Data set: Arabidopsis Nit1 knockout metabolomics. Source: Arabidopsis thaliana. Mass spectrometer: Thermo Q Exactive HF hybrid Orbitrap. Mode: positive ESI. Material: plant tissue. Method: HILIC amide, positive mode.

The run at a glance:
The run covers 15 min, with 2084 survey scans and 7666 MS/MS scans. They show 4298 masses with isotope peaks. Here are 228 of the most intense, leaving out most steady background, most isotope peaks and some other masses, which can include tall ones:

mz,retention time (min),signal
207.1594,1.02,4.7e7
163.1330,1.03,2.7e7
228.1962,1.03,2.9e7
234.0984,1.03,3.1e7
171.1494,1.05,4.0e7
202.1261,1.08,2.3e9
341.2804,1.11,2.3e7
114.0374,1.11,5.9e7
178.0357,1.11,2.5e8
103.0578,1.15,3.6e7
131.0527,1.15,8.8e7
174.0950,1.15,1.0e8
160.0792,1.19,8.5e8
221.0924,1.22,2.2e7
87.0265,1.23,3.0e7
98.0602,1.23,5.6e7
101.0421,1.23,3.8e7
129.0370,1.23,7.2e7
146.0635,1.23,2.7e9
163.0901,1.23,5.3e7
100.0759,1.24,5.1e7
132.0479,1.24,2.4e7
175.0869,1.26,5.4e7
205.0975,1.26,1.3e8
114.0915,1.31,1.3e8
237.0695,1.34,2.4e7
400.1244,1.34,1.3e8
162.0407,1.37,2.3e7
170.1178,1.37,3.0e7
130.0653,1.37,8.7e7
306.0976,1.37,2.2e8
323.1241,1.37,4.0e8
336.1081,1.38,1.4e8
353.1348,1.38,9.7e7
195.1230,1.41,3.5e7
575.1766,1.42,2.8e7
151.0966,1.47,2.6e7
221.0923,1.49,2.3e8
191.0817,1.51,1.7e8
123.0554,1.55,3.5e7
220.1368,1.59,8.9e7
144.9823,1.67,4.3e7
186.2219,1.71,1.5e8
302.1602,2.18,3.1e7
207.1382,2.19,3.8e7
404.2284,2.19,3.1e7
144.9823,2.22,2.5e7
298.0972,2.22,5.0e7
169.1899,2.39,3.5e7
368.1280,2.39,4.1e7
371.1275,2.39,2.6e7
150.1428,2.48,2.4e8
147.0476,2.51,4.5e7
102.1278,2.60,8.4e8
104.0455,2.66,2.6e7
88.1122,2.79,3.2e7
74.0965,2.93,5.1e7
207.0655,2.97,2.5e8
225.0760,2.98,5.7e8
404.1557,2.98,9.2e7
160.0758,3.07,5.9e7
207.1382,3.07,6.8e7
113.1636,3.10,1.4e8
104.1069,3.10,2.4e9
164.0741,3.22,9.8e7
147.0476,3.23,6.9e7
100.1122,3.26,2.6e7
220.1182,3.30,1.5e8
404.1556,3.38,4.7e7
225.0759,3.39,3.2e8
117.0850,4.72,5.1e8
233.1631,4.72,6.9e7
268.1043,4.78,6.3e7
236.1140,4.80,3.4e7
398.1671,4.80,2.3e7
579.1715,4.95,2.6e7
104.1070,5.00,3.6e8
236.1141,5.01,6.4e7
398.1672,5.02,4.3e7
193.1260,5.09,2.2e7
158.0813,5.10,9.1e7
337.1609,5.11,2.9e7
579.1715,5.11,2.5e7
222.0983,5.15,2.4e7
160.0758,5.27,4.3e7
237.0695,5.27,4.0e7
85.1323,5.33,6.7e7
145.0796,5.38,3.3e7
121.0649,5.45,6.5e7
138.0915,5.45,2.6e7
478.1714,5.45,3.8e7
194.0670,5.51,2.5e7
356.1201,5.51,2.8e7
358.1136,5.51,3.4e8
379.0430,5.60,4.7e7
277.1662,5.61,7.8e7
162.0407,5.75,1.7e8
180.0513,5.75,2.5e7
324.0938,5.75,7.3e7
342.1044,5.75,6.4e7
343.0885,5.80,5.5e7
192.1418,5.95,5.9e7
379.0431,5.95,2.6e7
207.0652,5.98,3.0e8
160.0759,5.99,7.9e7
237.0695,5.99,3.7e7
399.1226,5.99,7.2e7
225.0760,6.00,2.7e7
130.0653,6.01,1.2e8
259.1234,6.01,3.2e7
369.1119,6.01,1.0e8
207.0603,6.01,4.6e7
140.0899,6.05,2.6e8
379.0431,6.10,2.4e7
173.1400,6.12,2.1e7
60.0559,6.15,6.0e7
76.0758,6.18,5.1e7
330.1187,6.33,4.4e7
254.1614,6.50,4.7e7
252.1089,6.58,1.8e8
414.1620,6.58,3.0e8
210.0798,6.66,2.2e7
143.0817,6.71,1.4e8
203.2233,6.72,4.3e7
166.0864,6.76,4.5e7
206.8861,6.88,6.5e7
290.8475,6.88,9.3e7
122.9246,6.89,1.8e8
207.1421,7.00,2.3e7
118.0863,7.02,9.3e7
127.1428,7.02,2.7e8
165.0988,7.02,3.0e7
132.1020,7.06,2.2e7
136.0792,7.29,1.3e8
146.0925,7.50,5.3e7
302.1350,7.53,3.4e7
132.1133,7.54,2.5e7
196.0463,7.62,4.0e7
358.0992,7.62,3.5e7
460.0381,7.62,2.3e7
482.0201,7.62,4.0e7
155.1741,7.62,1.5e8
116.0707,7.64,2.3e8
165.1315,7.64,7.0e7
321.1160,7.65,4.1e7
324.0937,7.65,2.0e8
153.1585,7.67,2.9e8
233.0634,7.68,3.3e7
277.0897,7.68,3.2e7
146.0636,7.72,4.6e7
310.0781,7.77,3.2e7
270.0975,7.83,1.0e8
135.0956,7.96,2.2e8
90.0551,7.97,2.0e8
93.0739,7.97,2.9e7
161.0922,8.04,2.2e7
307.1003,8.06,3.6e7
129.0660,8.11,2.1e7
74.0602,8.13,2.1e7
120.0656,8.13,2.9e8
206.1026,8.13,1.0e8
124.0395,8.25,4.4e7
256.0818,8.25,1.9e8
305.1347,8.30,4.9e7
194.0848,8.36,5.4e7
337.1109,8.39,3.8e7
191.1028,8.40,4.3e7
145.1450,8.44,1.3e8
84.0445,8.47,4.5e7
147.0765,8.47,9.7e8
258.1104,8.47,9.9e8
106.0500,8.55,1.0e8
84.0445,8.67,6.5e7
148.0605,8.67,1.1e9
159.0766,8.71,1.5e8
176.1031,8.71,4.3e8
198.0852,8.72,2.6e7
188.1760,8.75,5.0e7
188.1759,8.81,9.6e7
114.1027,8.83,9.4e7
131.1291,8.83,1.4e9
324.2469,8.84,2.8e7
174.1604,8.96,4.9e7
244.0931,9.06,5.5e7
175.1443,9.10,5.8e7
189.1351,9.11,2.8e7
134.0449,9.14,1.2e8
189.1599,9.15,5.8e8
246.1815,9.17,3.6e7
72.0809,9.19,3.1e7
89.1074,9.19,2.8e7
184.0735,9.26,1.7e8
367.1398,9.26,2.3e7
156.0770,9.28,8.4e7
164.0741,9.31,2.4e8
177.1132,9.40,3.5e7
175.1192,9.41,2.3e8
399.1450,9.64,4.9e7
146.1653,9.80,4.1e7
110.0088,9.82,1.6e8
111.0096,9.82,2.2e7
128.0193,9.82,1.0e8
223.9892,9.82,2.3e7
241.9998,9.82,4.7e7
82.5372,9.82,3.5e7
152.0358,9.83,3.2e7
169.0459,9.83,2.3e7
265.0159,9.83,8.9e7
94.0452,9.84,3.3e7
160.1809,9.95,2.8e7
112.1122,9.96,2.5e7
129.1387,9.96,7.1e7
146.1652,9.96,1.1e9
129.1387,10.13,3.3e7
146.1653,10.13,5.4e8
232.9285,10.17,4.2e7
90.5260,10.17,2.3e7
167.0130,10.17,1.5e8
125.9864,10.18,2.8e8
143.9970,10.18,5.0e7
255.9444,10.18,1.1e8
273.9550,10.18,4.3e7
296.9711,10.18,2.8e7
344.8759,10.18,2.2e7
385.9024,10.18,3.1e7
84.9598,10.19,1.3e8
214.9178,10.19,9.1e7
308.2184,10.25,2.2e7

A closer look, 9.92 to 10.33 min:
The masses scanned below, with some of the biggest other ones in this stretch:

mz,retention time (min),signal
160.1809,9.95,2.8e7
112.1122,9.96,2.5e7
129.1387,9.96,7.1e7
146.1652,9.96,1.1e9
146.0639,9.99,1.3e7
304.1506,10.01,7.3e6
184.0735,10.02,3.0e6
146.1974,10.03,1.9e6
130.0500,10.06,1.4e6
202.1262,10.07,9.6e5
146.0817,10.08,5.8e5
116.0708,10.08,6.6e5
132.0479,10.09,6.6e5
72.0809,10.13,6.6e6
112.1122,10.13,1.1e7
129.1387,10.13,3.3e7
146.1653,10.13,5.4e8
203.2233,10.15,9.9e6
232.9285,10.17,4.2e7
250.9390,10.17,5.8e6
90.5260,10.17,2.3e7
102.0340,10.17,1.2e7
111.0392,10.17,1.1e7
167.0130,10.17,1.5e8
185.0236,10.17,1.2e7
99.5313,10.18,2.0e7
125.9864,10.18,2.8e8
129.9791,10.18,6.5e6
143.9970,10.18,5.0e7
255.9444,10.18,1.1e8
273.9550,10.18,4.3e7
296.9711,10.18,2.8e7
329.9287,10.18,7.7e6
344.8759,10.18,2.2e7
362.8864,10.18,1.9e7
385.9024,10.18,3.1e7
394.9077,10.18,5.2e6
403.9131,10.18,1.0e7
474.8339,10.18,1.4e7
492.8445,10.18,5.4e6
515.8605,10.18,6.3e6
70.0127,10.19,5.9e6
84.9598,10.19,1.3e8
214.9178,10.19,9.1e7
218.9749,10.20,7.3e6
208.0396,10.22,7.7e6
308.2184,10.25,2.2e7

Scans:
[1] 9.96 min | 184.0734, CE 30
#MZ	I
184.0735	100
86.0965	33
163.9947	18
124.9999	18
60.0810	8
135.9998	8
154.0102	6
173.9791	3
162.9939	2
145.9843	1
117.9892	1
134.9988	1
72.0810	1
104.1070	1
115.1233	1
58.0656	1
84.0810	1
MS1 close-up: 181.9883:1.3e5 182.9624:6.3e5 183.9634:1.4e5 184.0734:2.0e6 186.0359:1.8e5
Composition C5H15NO4P+; not identified further. Estimated probability 0.99.
Candidates for C5H14NO4P [M]+, with the chance of each: Phosphocholine, C[N+](C)(C)CCOP(=O)([O-])O, p=0.23; not listed, p=0.77
Fragment ions: m/z 184.0735 C5H15NO4P+ (precursor); m/z 124.9999 C2H6O4P+; m/z 86.0965 C5H12N+; m/z 60.0810 C3H10N+

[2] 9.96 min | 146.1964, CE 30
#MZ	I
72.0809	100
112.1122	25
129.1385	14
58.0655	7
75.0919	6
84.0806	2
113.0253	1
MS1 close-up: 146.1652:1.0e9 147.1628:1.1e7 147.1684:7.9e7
Unassigned. The spectrum may be mixed.

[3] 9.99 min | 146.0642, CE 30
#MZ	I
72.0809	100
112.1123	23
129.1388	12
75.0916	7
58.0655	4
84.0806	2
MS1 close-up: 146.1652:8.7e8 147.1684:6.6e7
Ion C6H12NOS+, likely [M+H]+ of C6H11NOS; structure open. Estimated probability 0.91.
Candidates for C6H11NOS [M+H]+, with the chance of each: 2-propan-2-yl-1,3-thiazolidin-4-one, CC(C)C1NC(=O)CS1, p=0.12; 6,6-dimethylthiomorpholin-3-one, CC1(C)CNC(=O)CS1, p=0.05; 2-propyl-1,3-thiazolidin-4-one, CCCC1NC(=O)CS1, p=0.04; not listed, p=0.79
Fragment ions: m/z 72.0809 C4H10N+

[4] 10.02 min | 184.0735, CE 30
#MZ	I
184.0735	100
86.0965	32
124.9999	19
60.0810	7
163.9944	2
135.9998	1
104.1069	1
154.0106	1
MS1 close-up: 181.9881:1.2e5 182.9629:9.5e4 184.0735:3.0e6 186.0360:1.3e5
Phosphocholine, C[N+](C)(C)CCOP(=O)([O-])O; C5H15NO4P, [M]+. No standard was run. Estimated probability 0.96.
Candidates for C5H14NO4P [M]+, with the chance of each: Phosphocholine, C[N+](C)(C)CCOP(=O)([O-])O, p=0.96; not listed, p=0.04
Fragment ions: m/z 184.0735 C5H15NO4P+ (precursor); m/z 124.9999 C2H6O4P+; m/z 86.0965 C5H12N+; m/z 60.0810 C3H10N+ protonated trimethylamine

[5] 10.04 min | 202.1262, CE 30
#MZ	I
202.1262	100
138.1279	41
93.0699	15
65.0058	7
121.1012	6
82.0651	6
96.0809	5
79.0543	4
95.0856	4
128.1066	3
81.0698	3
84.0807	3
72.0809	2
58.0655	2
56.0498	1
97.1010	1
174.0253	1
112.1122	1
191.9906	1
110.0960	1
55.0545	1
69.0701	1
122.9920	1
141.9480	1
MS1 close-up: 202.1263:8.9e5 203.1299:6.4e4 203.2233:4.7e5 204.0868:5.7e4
Tentative: 9-methanesulfinylnonanenitrile (C10H19NOS, [M+H]+), CS(=O)CCCCCCCCC#N, or a close isomer. (Sulfoxides).
Fragment ions: m/z 202.1262 C10H20NOS+ (precursor); m/z 138.1279 C9H16N+; m/z 121.1012 C9H13+; m/z 96.0809 C6H10N+; m/z 95.0856 C7H11+; m/z 93.0699 C7H9+; m/z 82.0651 C5H8N+; m/z 81.0698 C6H9+; m/z 79.0543 C6H7+

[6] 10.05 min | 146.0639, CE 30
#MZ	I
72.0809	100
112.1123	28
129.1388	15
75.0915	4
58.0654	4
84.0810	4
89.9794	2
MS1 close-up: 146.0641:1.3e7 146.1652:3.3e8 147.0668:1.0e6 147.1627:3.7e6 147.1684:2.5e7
Ion C6H12NOS+, likely [M+H]+ of C6H11NOS; structure open. Estimated probability 0.91.
Candidates for C6H11NOS [M+H]+, with the chance of each: 2-propan-2-yl-1,3-thiazolidin-4-one, CC(C)C1NC(=O)CS1, p=0.12; 6,6-dimethylthiomorpholin-3-one, CC1(C)CNC(=O)CS1, p=0.05; 2-propyl-1,3-thiazolidin-4-one, CCCC1NC(=O)CS1, p=0.04; not listed, p=0.79
Fragment ions: m/z 72.0809 C4H10N+

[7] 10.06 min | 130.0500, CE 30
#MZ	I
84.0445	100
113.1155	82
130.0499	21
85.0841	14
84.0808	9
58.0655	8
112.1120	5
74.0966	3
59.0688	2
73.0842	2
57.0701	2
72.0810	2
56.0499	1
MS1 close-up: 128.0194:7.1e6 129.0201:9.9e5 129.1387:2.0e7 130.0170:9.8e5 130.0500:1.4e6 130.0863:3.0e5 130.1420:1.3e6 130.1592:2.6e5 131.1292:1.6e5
Composition C5H8NO3+; not identified further. Estimated probability 1.00. Class: Carboxylic acids and derivatives.
Fragment ions: m/z 130.0499 C5H8NO3+ (precursor); m/z 84.0445 C4H6NO+; m/z 58.0655 C3H8N+

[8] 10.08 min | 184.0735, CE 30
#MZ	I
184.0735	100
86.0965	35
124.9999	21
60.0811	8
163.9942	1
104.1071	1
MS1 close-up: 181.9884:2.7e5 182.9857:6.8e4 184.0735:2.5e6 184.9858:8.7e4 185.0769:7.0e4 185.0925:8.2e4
Composition C5H15NO4P+; not identified further. Estimated probability 1.00.
Fragment ions: m/z 184.0735 C5H15NO4P+ (precursor); m/z 124.9999 C2H6O4P+; m/z 86.0965 C5H12N+; m/z 60.0811 C3H10N+

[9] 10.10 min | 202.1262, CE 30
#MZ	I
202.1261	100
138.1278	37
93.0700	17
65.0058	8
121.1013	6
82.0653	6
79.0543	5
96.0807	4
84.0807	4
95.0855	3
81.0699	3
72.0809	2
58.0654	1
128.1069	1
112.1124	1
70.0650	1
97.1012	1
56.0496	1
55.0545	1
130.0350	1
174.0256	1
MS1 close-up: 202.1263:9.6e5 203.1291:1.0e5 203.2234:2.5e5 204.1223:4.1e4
C10H19NOS, [M+H]+: 9-methanesulfinylnonanenitrile or an isomer (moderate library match). CS(=O)CCCCCCCCC#N. Belongs to Sulfoxides.
Fragment ions: m/z 202.1261 C10H20NOS+ (precursor); m/z 138.1278 C9H16N+; m/z 121.1013 C9H13+; m/z 96.0807 C6H10N+; m/z 95.0855 C7H11+; m/z 93.0700 C7H9+; m/z 82.0653 C5H8N+; m/z 81.0699 C6H9+; m/z 79.0543 C6H7+

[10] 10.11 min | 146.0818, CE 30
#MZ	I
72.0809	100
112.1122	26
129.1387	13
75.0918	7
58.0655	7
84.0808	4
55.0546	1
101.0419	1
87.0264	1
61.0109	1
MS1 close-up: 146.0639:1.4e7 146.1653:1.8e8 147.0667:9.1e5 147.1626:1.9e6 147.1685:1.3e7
Ion C6H12NO3+, likely [M+H]+ of C6H11NO3; structure open. Estimated probability 0.97. Class: Carboxylic acids and derivatives.
Fragment ions: m/z 84.0808 C5H10N+; m/z 72.0809 C4H10N+; m/z 58.0655 C3H8N+

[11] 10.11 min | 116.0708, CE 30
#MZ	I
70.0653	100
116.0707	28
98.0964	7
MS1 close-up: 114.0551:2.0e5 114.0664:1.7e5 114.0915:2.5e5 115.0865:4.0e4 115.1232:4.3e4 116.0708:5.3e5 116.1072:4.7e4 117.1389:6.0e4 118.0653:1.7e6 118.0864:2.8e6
Likely Proline, O=C(O)C1CCCN1 (C5H9NO2, [M+H]+). Estimated probability 0.80. Class: Carboxylic acids and derivatives.
Candidates for C5H9NO2 [M+H]+, with the chance of each: Proline, O=C(O)C1CCCN1, p=0.80; not listed, p=0.20
Fragment ions: m/z 116.0707 C5H10NO2+ (precursor); m/z 70.0653 C4H8N+ pyrrolinium (proline/pyrrolidine immonium)

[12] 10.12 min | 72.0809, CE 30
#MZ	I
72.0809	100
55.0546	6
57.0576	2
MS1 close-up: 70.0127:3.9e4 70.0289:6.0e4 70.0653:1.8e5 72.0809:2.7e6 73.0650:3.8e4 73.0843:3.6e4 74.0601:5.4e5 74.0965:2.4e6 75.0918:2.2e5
Composition C4H10N+; not identified further. Possibly formed in the source. Estimated probability 1.00.
Fragment ions: m/z 72.0809 C4H10N+ (precursor); m/z 55.0546 C4H7+

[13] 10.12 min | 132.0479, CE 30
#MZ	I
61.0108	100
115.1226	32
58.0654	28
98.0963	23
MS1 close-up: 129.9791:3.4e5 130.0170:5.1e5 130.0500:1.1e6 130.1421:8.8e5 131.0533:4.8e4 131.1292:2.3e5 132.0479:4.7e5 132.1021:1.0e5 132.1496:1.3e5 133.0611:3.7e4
Composition C5H10NOS+; not identified further. Estimated probability 1.00.
Fragment ions: m/z 61.0108 C2H5S+; m/z 58.0654 C3H8N+

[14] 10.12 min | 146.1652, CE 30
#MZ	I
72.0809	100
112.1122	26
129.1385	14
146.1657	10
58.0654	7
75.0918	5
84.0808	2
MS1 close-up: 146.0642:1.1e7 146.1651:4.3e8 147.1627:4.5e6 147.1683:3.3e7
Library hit: spermidine; C7H19N3; [M+H]+; NCCCCNCCCN. Compound class: Organic nitrogen compounds / Organonitrogen compounds.
Fragment ions: m/z 146.1657 C7H20N3+ (precursor); m/z 129.1385 C7H17N2+; m/z 75.0918 C3H11N2+; m/z 72.0809 C4H10N+ (*CCCCN); m/z 58.0654 C3H8N+

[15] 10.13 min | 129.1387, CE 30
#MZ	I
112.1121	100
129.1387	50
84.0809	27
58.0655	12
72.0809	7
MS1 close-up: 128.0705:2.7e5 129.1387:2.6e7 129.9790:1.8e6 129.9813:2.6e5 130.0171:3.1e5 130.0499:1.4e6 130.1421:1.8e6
Appears at about the same time as scan 14, and the two masses fit one molecule, C7H19N3, as [M+H]+ there and [M+H-NH3]+ here. So this ion is probably C7H17N2+.
Fragment ions: m/z 129.1387 C7H17N2+ (precursor); m/z 112.1121 C7H14N+; m/z 84.0809 C5H10N+; m/z 72.0809 C4H10N+; m/z 58.0655 C3H8N+

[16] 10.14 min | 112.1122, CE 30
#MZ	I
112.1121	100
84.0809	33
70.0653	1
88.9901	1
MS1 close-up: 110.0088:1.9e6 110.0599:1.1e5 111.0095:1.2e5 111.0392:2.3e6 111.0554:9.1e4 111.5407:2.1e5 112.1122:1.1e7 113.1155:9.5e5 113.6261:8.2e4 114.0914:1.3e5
Composition C7H14N+; not identified further. Possibly formed in the source. Estimated probability 0.99.
Fragment ions: m/z 112.1121 C7H14N+ (precursor); m/z 84.0809 C5H10N+; m/z 70.0653 C4H8N+

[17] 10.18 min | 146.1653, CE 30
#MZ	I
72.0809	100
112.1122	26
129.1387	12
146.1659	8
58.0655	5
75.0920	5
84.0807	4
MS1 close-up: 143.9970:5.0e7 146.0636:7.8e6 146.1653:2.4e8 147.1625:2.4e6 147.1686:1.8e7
Putatively spermidine (C7H19N3, [M+H]+): NCCCCNCCCN. Class: Organonitrogen compounds.
Fragment ions: m/z 146.1659 C7H20N3+ (precursor); m/z 129.1387 C7H17N2+; m/z 75.0920 C3H11N2+; m/z 72.0809 C4H10N+ (*CCCCN); m/z 58.0655 C3H8N+

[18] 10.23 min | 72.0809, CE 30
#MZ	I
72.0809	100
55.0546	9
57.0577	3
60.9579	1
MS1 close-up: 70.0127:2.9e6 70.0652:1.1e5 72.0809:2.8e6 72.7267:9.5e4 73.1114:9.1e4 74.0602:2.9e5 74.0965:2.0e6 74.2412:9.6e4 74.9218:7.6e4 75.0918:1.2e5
Composition C4H10N+; not identified further. Possibly formed in the source. Estimated probability 1.00.
Fragment ions: m/z 72.0809 C4H10N+ (precursor); m/z 55.0546 C4H7+

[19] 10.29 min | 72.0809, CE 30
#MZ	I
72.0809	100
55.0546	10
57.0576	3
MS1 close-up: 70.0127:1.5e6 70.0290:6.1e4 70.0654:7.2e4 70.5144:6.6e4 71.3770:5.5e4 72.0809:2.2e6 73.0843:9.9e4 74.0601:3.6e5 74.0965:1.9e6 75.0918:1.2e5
Composition C4H10N+; not identified further. Possibly formed in the source. Estimated probability 1.00.
Fragment ions: m/z 72.0809 C4H10N+ (precursor); m/z 55.0546 C4H7+

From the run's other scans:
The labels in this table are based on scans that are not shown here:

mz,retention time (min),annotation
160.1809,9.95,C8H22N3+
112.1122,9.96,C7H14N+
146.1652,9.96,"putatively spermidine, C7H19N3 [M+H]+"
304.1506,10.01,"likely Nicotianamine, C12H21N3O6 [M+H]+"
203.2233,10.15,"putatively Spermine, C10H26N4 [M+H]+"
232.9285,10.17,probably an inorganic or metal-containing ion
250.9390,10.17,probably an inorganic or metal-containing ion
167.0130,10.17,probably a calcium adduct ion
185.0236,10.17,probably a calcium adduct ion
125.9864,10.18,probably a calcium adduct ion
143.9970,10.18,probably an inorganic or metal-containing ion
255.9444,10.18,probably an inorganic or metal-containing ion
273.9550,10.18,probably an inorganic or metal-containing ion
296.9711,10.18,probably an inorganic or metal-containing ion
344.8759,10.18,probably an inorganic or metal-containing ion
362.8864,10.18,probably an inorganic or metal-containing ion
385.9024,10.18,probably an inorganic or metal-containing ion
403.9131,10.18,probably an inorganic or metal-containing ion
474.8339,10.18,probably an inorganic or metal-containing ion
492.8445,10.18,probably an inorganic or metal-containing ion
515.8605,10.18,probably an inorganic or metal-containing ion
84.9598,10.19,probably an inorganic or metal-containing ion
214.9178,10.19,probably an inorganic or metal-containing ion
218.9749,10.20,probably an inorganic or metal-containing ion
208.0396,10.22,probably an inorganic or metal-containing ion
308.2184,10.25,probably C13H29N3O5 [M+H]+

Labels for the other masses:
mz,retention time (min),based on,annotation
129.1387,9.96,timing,probably [M+H-NH3]+ of the molecule that gives 146.1652 (putatively spermidine)
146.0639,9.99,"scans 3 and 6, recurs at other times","probably C6H11NOS [M+H]+ (perhaps background, or a peak's tail)"
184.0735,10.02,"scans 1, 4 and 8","Phosphocholine, C5H15NO4P [M]+"
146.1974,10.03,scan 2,no label
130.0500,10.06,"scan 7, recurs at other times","C5H8NO3+ (perhaps background, or a peak's tail)"
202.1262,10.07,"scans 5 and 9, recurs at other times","tentatively 9-methanesulfinylnonanenitrile or an isomer, C10H19NOS [M+H]+ (perhaps background, or a peak's tail)"
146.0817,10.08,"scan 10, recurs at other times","probably C6H11NO3 [M+H]+ (perhaps background, or a peak's tail)"
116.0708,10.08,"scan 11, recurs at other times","likely Proline, C5H9NO2 [M+H]+ (perhaps background, or a peak's tail)"
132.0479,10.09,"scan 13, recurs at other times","C5H10NOS+ (perhaps background, or a peak's tail)"
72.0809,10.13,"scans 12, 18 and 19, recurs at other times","C4H10N+ (perhaps background, or a peak's tail)"
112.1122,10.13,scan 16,C7H14N+
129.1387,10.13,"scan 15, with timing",probably [M+H-NH3]+ of the molecule that gives 146.1653 (putatively spermidine)
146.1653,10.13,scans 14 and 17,"putatively spermidine, C7H19N3 [M+H]+"
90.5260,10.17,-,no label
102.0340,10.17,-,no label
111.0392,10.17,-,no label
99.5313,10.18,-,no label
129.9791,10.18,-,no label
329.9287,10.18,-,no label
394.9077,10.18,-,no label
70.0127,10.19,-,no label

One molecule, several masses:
- At 9.96 min, 2 masses probably come from one molecule, putatively spermidine (C7H19N3): 146.1652 [M+H]+ and 129.1387 [M+H-NH3]+.
- At 10.13 min, 2 masses probably come from one molecule, putatively spermidine (C7H19N3): 146.1653 [M+H]+ and 129.1387 [M+H-NH3]+.